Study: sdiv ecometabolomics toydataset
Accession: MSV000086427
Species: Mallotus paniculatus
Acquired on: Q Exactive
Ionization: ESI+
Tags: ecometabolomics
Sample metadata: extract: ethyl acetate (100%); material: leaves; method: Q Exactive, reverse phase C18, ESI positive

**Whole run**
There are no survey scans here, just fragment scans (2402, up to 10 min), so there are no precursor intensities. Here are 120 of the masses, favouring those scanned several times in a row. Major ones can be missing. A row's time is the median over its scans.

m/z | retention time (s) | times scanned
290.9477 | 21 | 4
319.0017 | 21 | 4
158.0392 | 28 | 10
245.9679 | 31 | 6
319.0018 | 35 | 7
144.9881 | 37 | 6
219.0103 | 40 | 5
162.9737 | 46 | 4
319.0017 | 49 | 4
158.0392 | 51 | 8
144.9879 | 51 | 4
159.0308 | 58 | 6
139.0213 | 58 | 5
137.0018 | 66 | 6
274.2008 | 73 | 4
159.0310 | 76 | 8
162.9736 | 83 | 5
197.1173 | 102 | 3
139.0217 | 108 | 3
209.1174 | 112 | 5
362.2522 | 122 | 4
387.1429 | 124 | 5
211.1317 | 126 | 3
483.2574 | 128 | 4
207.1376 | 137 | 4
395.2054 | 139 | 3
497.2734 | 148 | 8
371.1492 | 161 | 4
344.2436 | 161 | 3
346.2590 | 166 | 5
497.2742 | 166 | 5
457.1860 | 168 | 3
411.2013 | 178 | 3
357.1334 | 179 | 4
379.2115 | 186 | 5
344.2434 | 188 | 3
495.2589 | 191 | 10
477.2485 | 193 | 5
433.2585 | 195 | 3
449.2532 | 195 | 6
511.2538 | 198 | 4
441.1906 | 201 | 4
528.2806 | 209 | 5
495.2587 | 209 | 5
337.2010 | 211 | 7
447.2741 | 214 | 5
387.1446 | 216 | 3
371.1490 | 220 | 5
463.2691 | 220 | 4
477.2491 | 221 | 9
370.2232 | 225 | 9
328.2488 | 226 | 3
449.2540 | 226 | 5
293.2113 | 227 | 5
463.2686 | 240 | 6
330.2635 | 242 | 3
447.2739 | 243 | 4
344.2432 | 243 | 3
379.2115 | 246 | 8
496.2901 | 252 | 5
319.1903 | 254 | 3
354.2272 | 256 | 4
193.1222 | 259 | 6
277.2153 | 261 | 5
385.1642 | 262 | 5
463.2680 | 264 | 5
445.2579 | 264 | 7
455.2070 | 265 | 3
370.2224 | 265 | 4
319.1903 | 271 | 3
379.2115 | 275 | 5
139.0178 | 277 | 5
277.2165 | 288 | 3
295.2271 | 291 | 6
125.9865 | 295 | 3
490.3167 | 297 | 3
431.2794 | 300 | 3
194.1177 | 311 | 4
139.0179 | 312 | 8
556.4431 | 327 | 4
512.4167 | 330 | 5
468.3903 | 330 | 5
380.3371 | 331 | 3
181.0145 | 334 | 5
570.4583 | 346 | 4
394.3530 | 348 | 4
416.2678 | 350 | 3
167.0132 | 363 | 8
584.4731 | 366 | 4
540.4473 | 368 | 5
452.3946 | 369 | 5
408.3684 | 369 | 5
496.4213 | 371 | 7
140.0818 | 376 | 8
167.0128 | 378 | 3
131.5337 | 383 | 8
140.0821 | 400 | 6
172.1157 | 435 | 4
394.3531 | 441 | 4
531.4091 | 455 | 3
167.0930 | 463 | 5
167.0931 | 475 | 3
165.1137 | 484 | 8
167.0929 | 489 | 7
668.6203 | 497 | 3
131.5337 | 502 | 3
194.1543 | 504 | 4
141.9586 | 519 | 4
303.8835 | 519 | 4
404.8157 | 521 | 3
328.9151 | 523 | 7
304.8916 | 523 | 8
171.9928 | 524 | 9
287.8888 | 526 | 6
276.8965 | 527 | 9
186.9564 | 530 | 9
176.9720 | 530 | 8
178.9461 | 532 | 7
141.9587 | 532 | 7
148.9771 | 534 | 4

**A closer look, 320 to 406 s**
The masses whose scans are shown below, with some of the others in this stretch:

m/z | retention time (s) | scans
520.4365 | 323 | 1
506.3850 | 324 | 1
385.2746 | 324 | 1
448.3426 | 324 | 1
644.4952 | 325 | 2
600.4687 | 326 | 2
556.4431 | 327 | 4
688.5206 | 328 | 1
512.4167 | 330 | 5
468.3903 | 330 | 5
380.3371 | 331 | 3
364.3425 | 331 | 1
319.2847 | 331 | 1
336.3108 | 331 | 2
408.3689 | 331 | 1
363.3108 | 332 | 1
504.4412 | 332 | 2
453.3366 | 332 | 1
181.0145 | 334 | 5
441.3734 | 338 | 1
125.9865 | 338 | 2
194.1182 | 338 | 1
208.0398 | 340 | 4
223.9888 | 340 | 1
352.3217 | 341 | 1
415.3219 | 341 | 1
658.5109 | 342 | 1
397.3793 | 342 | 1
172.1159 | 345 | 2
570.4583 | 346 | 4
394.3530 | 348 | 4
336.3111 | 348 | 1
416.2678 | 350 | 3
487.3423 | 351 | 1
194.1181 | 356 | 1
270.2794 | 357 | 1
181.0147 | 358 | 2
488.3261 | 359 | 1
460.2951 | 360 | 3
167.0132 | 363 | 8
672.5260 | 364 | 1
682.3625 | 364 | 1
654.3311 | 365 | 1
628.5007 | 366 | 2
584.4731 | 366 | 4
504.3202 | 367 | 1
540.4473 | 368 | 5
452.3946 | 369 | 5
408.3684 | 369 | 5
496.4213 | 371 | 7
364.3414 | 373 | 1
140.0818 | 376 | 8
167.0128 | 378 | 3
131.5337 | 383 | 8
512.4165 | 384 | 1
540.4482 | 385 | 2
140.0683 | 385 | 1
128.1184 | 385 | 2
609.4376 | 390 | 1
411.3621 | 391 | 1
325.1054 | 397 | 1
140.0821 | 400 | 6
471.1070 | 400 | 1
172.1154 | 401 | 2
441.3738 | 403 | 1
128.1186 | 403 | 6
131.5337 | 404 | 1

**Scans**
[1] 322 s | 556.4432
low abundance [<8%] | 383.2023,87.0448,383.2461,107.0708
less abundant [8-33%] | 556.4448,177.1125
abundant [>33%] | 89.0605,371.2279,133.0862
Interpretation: Fragment formulas: 371.2279 C16H35O9+, 89.0605 C4H9O2+. Likely formula C28H58O9 ([M+NH4]+, ion C28H62NO9+). Confidence 0.98. Class: Organooxygen compounds.
Ranked candidates for C28H58O9 [M+NH4]+:
  Octaethylene glycol monododecyl ether, CCCCCCCCCCCCOCCOCCOCCOCCOCCOCCOCCOCCO, p=54%
  other, p=46%

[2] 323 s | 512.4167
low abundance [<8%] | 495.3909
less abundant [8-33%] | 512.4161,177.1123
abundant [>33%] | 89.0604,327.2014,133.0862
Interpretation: Likely formula C26H54O8 ([M+NH4]+, ion C26H58NO8+). Confidence 0.96. Class: Organooxygen compounds.

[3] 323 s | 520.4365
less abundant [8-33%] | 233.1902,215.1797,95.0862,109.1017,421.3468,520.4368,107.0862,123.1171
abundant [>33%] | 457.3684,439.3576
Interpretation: Assigned product ions: 457.3684 C30H49O3+, 439.3576 C30H47O2+, 233.1902 C16H25O+, 215.1797 C16H23+, 109.1017 C8H13+, 95.0862 C7H11+. Likely formula C32H54O4 ([M+NH4]+, ion C32H58NO4+). Confidence 0.84.

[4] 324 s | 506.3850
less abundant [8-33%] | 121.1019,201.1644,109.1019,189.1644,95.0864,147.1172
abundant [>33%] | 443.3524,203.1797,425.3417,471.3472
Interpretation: Fragment formulas: 471.3472 C30H47O4+, 443.3524 C29H47O3+, 425.3417 C29H45O2+, 203.1797 C15H23+. The ion is C30H52NO5+. Confidence 1.00.

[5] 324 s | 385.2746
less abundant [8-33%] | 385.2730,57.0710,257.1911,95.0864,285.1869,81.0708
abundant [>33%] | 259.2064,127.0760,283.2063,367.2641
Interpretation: The ion is C25H37O3+. A better scan would help confirm this. Confidence 0.92.

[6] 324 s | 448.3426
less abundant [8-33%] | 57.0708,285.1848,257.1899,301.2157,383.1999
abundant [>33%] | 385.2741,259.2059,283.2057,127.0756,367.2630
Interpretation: Fragments: 385.2741 C25H37O3+, 259.2059 C18H27O+. Tentative composition C27H46NO4+. Confidence 0.83.

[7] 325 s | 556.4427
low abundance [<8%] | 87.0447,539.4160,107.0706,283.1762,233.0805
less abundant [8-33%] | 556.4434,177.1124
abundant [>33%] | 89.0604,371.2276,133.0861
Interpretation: Fragment formulas: 371.2276 C16H35O9+, 133.0861 C6H13O3+, 89.0604 C4H9O2+. Likely formula C28H58O9 ([M+NH4]+, ion C28H62NO9+). Confidence 0.98. Class: Organooxygen compounds.
Ranked candidates for C28H58O9 [M+NH4]+:
  Octaethylene glycol monododecyl ether, CCCCCCCCCCCCOCCOCCOCCOCCOCCOCCOCCOCCO, p=54%
  other, p=46%

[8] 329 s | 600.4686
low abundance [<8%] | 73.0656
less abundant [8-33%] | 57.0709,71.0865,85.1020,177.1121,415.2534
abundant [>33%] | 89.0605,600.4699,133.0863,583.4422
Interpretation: [M+NH4]+, C30H62O10, CCCCCCCCCCCCOCCOCCOCCOCCOCCOCCOCCOCCOCCO, Polidocanol [level 2] Chain, branch and double-bond positions are not determined. Class: Organic oxygen compounds / Organooxygen compounds.

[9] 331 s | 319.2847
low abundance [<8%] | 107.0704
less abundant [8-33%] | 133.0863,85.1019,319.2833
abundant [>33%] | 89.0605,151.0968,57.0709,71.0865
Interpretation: Peaks explained: 151.0968 C6H15O4+, 107.0704 C4H11O3+, 85.1019 C6H13+, 71.0865 C5H11+, 57.0709 C4H9+. Neutral formula C18H38O4 ([M+H]+); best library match Triethylene Glycol Monododecyl Ether, SMILES CCCCCCCCCCCCOCCOCCOCCO. Branching and double-bond position are not determined by this spectrum.

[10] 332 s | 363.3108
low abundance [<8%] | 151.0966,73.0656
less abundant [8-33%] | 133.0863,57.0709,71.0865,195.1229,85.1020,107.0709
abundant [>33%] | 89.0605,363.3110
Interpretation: Peaks explained: 195.1229 C8H19O5+, 85.1020 C6H13+, 71.0865 C5H11+, 57.0709 C4H9+. Neutral formula C20H42O5 ([M+H]+); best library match 3,6,9,12-Tetraoxatetracosan-1-ol, SMILES CCCCCCCCCCCCOCCOCCOCCOCCO. Chain, branch and double-bond positions are not determined.

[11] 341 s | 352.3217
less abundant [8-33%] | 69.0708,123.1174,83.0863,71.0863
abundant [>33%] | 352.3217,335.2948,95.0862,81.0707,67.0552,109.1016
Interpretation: The ion is C22H42NO2+. Confidence 1.00. Class: Fatty Acyls.

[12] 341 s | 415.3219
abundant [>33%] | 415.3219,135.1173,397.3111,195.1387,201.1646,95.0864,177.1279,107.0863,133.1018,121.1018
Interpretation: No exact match. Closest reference: Obeticholic acid, CCC1C(O)C2C3CCC(C(C)CCC(=O)O)C3(C)CCC2C2(C)CCC(O)CC12 ([M+H-H2O]+ 403.3207), shifted by +12.0000 (+C). That gives C27H43O3+. The scaffold is a hypothesis.

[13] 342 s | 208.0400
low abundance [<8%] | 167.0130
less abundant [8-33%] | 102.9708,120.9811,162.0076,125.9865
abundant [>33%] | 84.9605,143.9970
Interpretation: Reads as calcium adduct ion (CaC7H10N3O2+). Confidence 0.80.

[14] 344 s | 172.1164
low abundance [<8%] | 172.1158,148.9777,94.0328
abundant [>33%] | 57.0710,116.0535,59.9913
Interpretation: Fragments: 116.0535 C5H10NS+, 57.0710 C4H9+. Likely formula C9H17NS ([M+H]+, ion C9H18NS+). Confidence 0.95.
Ranked candidates for C9H17NS [M+H]+:
  1-isothiocyanato-2,4,4-trimethylpentane, CC(CN=C=S)CC(C)(C)C, p=15%
  CC(C)CCCCCN=C=S (in silico), p=7%
  1-isothiocyanatooctane, CCCCCCCCN=C=S, p=5%
  other, p=73%

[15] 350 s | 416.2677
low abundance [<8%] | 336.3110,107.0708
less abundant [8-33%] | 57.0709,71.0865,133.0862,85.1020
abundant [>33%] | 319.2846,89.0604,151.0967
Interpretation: Peaks explained: 319.2846 C18H39O4+, 89.0604 C4H9O2+. [M+NH4]+ of C18H38O7S; a weak lead is 2-[2-(2-dodecoxyethoxy)ethoxy]ethyl hydrogen sulfate, CCCCCCCCCCCCOCCOCCOCCOS(=O)(=O)O or something close to it. Confidence 0.68. Class: Organic sulfuric acids and derivatives.

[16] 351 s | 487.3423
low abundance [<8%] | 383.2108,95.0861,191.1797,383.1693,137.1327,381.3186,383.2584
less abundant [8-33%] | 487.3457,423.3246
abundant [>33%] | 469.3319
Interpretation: The ion is C30H47O5+. Confidence 1.00.

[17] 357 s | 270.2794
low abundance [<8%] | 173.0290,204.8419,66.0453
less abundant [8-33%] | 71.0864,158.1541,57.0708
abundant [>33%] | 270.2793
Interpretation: Assigned product ions: 158.1541 C9H20NO+, 71.0864 C5H11+, 57.0708 C4H9+. Likely formula C17H35NO ([M+H]+, ion C17H36NO+). Confidence 0.97.
Ranked candidates for C17H35NO [M+H]+:
  N,N-bis(2-ethylhexyl)formamide, CCCCC(CC)CN(C=O)CC(CC)CCCC, p=28%
  N,N-dioctylformamide, CCCCCCCCN(C=O)CCCCCCCC, p=6%
  N-octylnonanamide, CCCCCCCCNC(=O)CCCCCCCC, p=4%
  other, p=62%

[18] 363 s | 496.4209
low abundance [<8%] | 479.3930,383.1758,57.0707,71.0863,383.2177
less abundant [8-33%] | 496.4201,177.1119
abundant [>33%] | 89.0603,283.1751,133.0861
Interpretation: Likely formula C26H54O7 ([M+NH4]+, ion C26H58NO7+). Confidence 0.91. Class: Organooxygen compounds.

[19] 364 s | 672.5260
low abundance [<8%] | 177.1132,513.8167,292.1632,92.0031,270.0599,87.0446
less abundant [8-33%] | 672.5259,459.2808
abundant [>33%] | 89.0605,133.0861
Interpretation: Fragments: 459.2808 C20H43O11+, 177.1132 C8H17O4+, 133.0861 C6H13O3+, 89.0605 C4H9O2+. Likely formula C34H70O11 ([M+NH4]+, ion C34H74NO11+). Confidence 0.91. Class: Organooxygen compounds.
Ranked candidates for C34H70O11 [M+NH4]+:
  CCCCCCCCCCCCCCOCCOCCOCCOCCOCCOCCOCCOCCOCCOCCO, p=28%
  CCCCCCCCCCCCC(C)OCCOCCOCCOCCOCCOCCOCCOCCOCCOCCO (in silico), p=5%
  other, p=67%

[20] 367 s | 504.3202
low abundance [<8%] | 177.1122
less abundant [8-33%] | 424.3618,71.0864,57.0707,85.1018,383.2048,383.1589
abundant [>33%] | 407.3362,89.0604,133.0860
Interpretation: Fragment formulas: 407.3362 C22H47O6+, 133.0860 C6H13O3+, 89.0604 C4H9O2+. Likely C12-alkyl-5-ethoxy-sulfate, CCCCCCCCCCCCOCCOCCOCCOCCOCCOS(=O)(=O)O or a close isomer (C22H46O9S, [M+NH4]+). Confidence 0.71. Class: Organic sulfuric acids and derivatives.

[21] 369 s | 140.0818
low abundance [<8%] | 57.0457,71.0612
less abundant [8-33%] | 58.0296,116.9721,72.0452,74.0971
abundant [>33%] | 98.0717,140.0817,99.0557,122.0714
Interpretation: The ion is C6H10N3O+. Confidence 1.00. Class: Organonitrogen compounds.

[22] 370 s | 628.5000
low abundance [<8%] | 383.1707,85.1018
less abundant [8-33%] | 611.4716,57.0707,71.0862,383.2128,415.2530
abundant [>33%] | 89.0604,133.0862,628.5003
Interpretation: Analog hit: Polidocanol | CCCCCCCCCCCCOCCOCCOCCOCCOCCOCCOCCOCCOCCO | [M+NH4]+ | delta +28.0313 | +C2H4. Likely C32H66O10, observed as [M+NH4]+. The link is tentative.

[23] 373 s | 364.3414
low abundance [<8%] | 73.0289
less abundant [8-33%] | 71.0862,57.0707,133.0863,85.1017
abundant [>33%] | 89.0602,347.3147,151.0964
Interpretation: Fragments: 347.3147 C20H43O4+, 151.0964 C6H15O4+, 71.0862 C5H11+, 57.0707 C4H9+. Likely formula C20H42O4 ([M+NH4]+, ion C20H46NO4+). Confidence 0.96. Class: Organooxygen compounds.
Ranked candidates for C20H42O4 [M+NH4]+:
  2-[2-(2-tetradecoxyethoxy)ethoxy]ethanol, CCCCCCCCCCCCCCOCCOCCOCCO, p=50%
  other, p=50%

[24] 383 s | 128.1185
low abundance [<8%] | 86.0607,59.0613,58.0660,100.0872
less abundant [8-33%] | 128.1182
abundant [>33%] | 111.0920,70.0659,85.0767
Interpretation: Likely formula C6H13N3 ([M+H]+, ion C6H14N3+). Confidence 0.91.
Ranked candidates for C6H13N3 [M+H]+:
  2-(2-methyl-4,5-dihydroimidazol-1-yl)ethanamine, CC1=NCCN1CCN, p=23%
  (2-methyl-1,4,5,6-tetrahydropyrimidin-6-yl)methanamine, CC1=NCCC(CN)N1, p=6%
  2,6-dimethyl-1,4,5,6-tetrahydropyrimidin-4-amine, CC1=NC(N)CC(C)N1, p=4%
  other, p=67%

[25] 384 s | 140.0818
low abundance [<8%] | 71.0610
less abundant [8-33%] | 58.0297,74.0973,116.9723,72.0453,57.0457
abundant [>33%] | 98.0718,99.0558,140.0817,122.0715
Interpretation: Fragments: 99.0558 C4H7N2O+, 98.0718 C4H8N3+. The ion is C6H10N3O+. Confidence 1.00. Class: Organonitrogen compounds.

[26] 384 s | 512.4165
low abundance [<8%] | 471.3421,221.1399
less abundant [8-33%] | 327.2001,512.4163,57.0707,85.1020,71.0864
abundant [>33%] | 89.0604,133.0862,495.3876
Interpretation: [M+NH4]+ of C26H54O8; a weak lead is Dodecylheptaglycol, CCCCCCCCCCCCOCCOCCOCCOCCOCCOCCOCCO or something close to it. Confidence 0.66. Class: Organooxygen compounds.

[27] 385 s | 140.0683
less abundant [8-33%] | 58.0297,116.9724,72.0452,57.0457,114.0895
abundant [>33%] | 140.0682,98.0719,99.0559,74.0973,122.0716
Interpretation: Small ions: 99.0559 C4H7N2O+, 72.0452 C3H6NO+, 58.0297 C2H4NO+.

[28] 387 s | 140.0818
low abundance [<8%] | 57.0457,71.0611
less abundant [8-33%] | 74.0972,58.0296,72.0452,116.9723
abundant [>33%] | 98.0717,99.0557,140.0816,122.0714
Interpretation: The ion is C6H10N3O+. Confidence 1.00. Class: Organonitrogen compounds.

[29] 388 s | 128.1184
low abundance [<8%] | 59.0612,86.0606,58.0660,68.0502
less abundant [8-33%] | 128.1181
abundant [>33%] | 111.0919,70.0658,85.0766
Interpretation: Fragments: 111.0919 C6H11N2+, 70.0658 C4H8N+. The ion is C6H14N3+. Confidence 1.00.

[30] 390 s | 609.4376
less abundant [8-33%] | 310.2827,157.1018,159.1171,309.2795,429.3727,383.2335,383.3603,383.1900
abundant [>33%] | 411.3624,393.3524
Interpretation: Likely formula C35H60O8 ([M+H]+, ion C35H61O8+). Confidence 0.91.

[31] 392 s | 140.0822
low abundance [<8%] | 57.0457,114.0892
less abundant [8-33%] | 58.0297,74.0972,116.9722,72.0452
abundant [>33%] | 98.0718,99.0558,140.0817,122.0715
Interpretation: The ion is C6H10N3O+. Confidence 1.00. Class: Organonitrogen compounds.

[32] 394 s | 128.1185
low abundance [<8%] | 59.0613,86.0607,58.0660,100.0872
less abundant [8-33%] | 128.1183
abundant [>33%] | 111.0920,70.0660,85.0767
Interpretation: Peaks explained: 111.0920 C6H11N2+, 85.0767 C4H9N2+, 70.0660 C4H8N+. Likely formula C6H13N3 ([M+H]+, ion C6H14N3+). Confidence 0.91.
Ranked candidates for C6H13N3 [M+H]+:
  2-(2-methyl-4,5-dihydroimidazol-1-yl)ethanamine, CC1=NCCN1CCN, p=23%
  (2-methyl-1,4,5,6-tetrahydropyrimidin-6-yl)methanamine, CC1=NCCC(CN)N1, p=6%
  2,6-dimethyl-1,4,5,6-tetrahydropyrimidin-4-amine, CC1=NC(N)CC(C)N1, p=4%
  other, p=67%

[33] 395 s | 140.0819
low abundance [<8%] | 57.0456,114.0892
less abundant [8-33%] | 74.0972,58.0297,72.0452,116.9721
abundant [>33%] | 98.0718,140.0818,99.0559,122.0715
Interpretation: Assigned product ions: 122.0715 C6H8N3+, 99.0559 C4H7N2O+, 98.0718 C4H8N3+. The ion is C6H10N3O+. Confidence 1.00. Class: Organonitrogen compounds.

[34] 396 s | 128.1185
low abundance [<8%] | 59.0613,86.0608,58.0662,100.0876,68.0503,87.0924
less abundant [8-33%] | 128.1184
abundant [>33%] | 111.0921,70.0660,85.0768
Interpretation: Fragments: 111.0921 C6H11N2+, 85.0768 C4H9N2+, 70.0660 C4H8N+, 59.0613 C2H7N2+. Likely formula C6H13N3 ([M+H]+, ion C6H14N3+). Confidence 0.91.
Ranked candidates for C6H13N3 [M+H]+:
  2-(2-methyl-4,5-dihydroimidazol-1-yl)ethanamine, CC1=NCCN1CCN, p=23%
  (2-methyl-1,4,5,6-tetrahydropyrimidin-6-yl)methanamine, CC1=NCCC(CN)N1, p=6%
  2,6-dimethyl-1,4,5,6-tetrahydropyrimidin-4-amine, CC1=NC(N)CC(C)N1, p=4%
  other, p=67%

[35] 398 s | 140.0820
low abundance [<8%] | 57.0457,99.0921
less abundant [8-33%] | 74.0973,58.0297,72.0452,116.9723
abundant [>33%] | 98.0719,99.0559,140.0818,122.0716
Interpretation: Assigned ions: 122.0716 C6H8N3+, 99.0559 C4H7N2O+, 98.0719 C4H8N3+, 72.0452 C3H6NO+, 58.0297 C2H4NO+, 57.0457 C2H5N2+. The ion is C6H10N3O+. Confidence 1.00. Class: Organonitrogen compounds.

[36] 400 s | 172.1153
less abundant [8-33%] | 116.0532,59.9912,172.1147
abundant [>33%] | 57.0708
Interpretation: The ion is C9H18NS+. Confidence 1.00. Class: Isothiocyanates.

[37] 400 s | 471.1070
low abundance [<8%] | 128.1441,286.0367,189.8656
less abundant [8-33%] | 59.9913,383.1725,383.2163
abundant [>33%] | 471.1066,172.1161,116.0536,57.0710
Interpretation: Reads as aluminium adduct ion (AlC17H25O12Na+). Confidence 0.61.

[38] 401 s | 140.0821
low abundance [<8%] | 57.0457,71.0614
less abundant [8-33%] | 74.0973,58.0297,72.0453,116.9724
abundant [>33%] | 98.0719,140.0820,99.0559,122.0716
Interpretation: Fragment formulas: 122.0716 C6H8N3+, 99.0559 C4H7N2O+, 98.0719 C4H8N3+. The ion is C6H10N3O+. Confidence 1.00. Class: Organonitrogen compounds.

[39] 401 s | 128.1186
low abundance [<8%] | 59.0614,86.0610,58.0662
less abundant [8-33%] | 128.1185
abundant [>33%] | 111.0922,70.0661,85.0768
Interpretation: Peaks explained: 111.0922 C6H11N2+, 85.0768 C4H9N2+, 70.0661 C4H8N+, 59.0614 C2H7N2+. Likely formula C6H13N3 ([M+H]+, ion C6H14N3+). Confidence 0.91.
Ranked candidates for C6H13N3 [M+H]+:
  2-(2-methyl-4,5-dihydroimidazol-1-yl)ethanamine, CC1=NCCN1CCN, p=23%
  (2-methyl-1,4,5,6-tetrahydropyrimidin-6-yl)methanamine, CC1=NCCC(CN)N1, p=6%
  2,6-dimethyl-1,4,5,6-tetrahydropyrimidin-4-amine, CC1=NC(N)CC(C)N1, p=4%
  other, p=67%

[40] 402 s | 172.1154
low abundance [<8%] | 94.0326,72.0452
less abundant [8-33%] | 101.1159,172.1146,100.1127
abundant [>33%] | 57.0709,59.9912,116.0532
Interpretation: The ion is C9H18NS+. Confidence 1.00. Class: Isothiocyanates.

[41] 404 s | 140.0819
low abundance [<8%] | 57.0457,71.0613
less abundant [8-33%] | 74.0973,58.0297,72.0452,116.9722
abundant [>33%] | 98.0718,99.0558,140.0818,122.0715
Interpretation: Assigned ions: 122.0715 C6H8N3+, 99.0558 C4H7N2O+, 98.0718 C4H8N3+, 58.0297 C2H4NO+. The ion is C6H10N3O+. Confidence 1.00. Class: Organonitrogen compounds.

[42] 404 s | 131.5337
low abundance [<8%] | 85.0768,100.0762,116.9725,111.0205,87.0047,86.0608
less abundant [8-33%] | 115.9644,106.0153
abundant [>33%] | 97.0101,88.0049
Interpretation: Unknown.

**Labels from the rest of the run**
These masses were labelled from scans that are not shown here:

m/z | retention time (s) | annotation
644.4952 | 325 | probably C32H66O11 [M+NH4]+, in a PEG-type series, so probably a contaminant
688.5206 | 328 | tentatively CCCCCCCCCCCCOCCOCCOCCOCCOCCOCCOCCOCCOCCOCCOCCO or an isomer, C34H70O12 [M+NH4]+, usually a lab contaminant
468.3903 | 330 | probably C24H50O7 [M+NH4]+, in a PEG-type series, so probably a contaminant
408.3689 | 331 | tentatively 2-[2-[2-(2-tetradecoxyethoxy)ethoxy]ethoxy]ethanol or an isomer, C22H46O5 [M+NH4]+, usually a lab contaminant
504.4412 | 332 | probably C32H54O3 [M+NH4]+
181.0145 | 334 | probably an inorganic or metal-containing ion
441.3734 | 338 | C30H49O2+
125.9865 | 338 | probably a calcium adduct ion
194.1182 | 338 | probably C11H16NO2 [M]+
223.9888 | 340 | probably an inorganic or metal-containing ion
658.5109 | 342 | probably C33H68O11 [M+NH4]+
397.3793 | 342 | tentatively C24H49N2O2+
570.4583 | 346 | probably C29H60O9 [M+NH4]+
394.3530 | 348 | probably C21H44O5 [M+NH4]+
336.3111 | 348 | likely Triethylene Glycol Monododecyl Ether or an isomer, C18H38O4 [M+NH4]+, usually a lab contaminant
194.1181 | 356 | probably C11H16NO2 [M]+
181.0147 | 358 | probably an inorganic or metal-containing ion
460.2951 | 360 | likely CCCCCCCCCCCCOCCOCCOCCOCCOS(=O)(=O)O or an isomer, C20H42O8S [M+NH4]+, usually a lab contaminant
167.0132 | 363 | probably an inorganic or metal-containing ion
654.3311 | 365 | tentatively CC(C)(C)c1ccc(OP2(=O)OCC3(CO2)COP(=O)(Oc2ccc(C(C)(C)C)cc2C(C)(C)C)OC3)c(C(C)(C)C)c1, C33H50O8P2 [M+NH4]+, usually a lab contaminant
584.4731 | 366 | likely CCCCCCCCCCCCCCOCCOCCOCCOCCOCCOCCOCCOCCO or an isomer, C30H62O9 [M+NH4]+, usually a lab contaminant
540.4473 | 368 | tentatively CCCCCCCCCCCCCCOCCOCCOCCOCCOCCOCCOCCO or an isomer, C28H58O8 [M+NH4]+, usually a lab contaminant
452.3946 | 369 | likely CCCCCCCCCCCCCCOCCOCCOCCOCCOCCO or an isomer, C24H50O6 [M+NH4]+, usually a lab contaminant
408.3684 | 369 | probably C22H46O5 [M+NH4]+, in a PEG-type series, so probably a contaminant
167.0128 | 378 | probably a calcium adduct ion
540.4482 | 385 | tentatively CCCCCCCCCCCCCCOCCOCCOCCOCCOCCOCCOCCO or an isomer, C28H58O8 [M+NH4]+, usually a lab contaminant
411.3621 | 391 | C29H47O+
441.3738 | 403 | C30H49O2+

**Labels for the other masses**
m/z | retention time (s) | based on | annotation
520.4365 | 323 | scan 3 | probably C32H54O4 [M+NH4]+
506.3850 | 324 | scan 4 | C30H52NO5+
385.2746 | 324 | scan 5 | probably C25H37O3+
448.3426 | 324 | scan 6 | tentatively C27H46NO4+
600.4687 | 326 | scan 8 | putatively Polidocanol or an isomer, C30H62O10 [M+NH4]+, usually a lab contaminant
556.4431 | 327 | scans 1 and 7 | probably C28H58O9 [M+NH4]+, in a PEG-type series, so probably a contaminant
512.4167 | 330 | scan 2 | probably C26H54O8 [M+NH4]+, in a PEG-type series, so probably a contaminant
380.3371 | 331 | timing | probably [M+NH4]+ of the molecule that gives 363.3108 (putatively 3,6,9,12-Tetraoxatetracosan-1-ol or an isomer), usually a lab contaminant
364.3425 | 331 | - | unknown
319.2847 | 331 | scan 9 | putatively Triethylene Glycol Monododecyl Ether or an isomer, C18H38O4 [M+H]+, usually a lab contaminant
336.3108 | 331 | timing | probably [M+NH4]+ of the molecule that gives 319.2847 (putatively Triethylene Glycol Monododecyl Ether or an isomer), usually a lab contaminant
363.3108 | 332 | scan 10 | putatively 3,6,9,12-Tetraoxatetracosan-1-ol or an isomer, C20H42O5 [M+H]+, usually a lab contaminant
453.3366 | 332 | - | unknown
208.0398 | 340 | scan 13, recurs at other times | probably a calcium adduct ion (perhaps background, or a peak's tail)
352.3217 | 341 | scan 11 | C22H42NO2+
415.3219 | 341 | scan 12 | C27H43O3+
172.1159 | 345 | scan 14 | probably C9H17NS [M+H]+
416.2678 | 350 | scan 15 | tentatively 2-[2-(2-dodecoxyethoxy)ethoxy]ethyl hydrogen sulfate or an isomer, C18H38O7S [M+NH4]+, usually a lab contaminant
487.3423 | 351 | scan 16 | C30H47O5+
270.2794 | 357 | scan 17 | probably C17H35NO [M+H]+
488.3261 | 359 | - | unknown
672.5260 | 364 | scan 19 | probably C34H70O11 [M+NH4]+, in a PEG-type series, so probably a contaminant
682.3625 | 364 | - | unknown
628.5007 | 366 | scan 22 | probably C32H66O10 [M+NH4]+, in a PEG-type series, so probably a contaminant
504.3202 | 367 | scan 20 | likely C12-alkyl-5-ethoxy-sulfate or an isomer, C22H46O9S [M+NH4]+, usually a lab contaminant
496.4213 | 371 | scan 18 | probably C26H54O7 [M+NH4]+, in a PEG-type series, so probably a contaminant
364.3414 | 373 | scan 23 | probably C20H42O4 [M+NH4]+, in a PEG-type series, so probably a contaminant
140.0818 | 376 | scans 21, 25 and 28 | C6H10N3O+
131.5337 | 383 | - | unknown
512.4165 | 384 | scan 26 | tentatively Dodecylheptaglycol or an isomer, C26H54O8 [M+NH4]+, usually a lab contaminant
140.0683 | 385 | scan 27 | unknown
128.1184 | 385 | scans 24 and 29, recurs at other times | probably C6H13N3 [M+H]+ (perhaps background, or a peak's tail)
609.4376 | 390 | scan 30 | probably C35H60O8 [M+H]+
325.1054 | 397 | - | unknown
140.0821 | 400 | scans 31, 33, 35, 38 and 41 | C6H10N3O+
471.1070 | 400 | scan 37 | probably an aluminium adduct ion
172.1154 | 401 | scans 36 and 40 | C9H18NS+
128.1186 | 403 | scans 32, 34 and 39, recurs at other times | probably C6H13N3 [M+H]+ (perhaps background, or a peak's tail)
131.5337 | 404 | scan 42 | unknown

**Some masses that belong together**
- At 331 s, 2 masses probably come from one molecule, putatively Triethylene Glycol Monododecyl Ether or an isomer (C18H38O4), usually a lab contaminant: 319.2847 [M+H]+ and 336.3108 [M+NH4]+.
- At 332 s, 2 masses probably come from one molecule, putatively 3,6,9,12-Tetraoxatetracosan-1-ol or an isomer (C20H42O5), usually a lab contaminant: 363.3108 [M+H]+ and 380.3371 [M+NH4]+.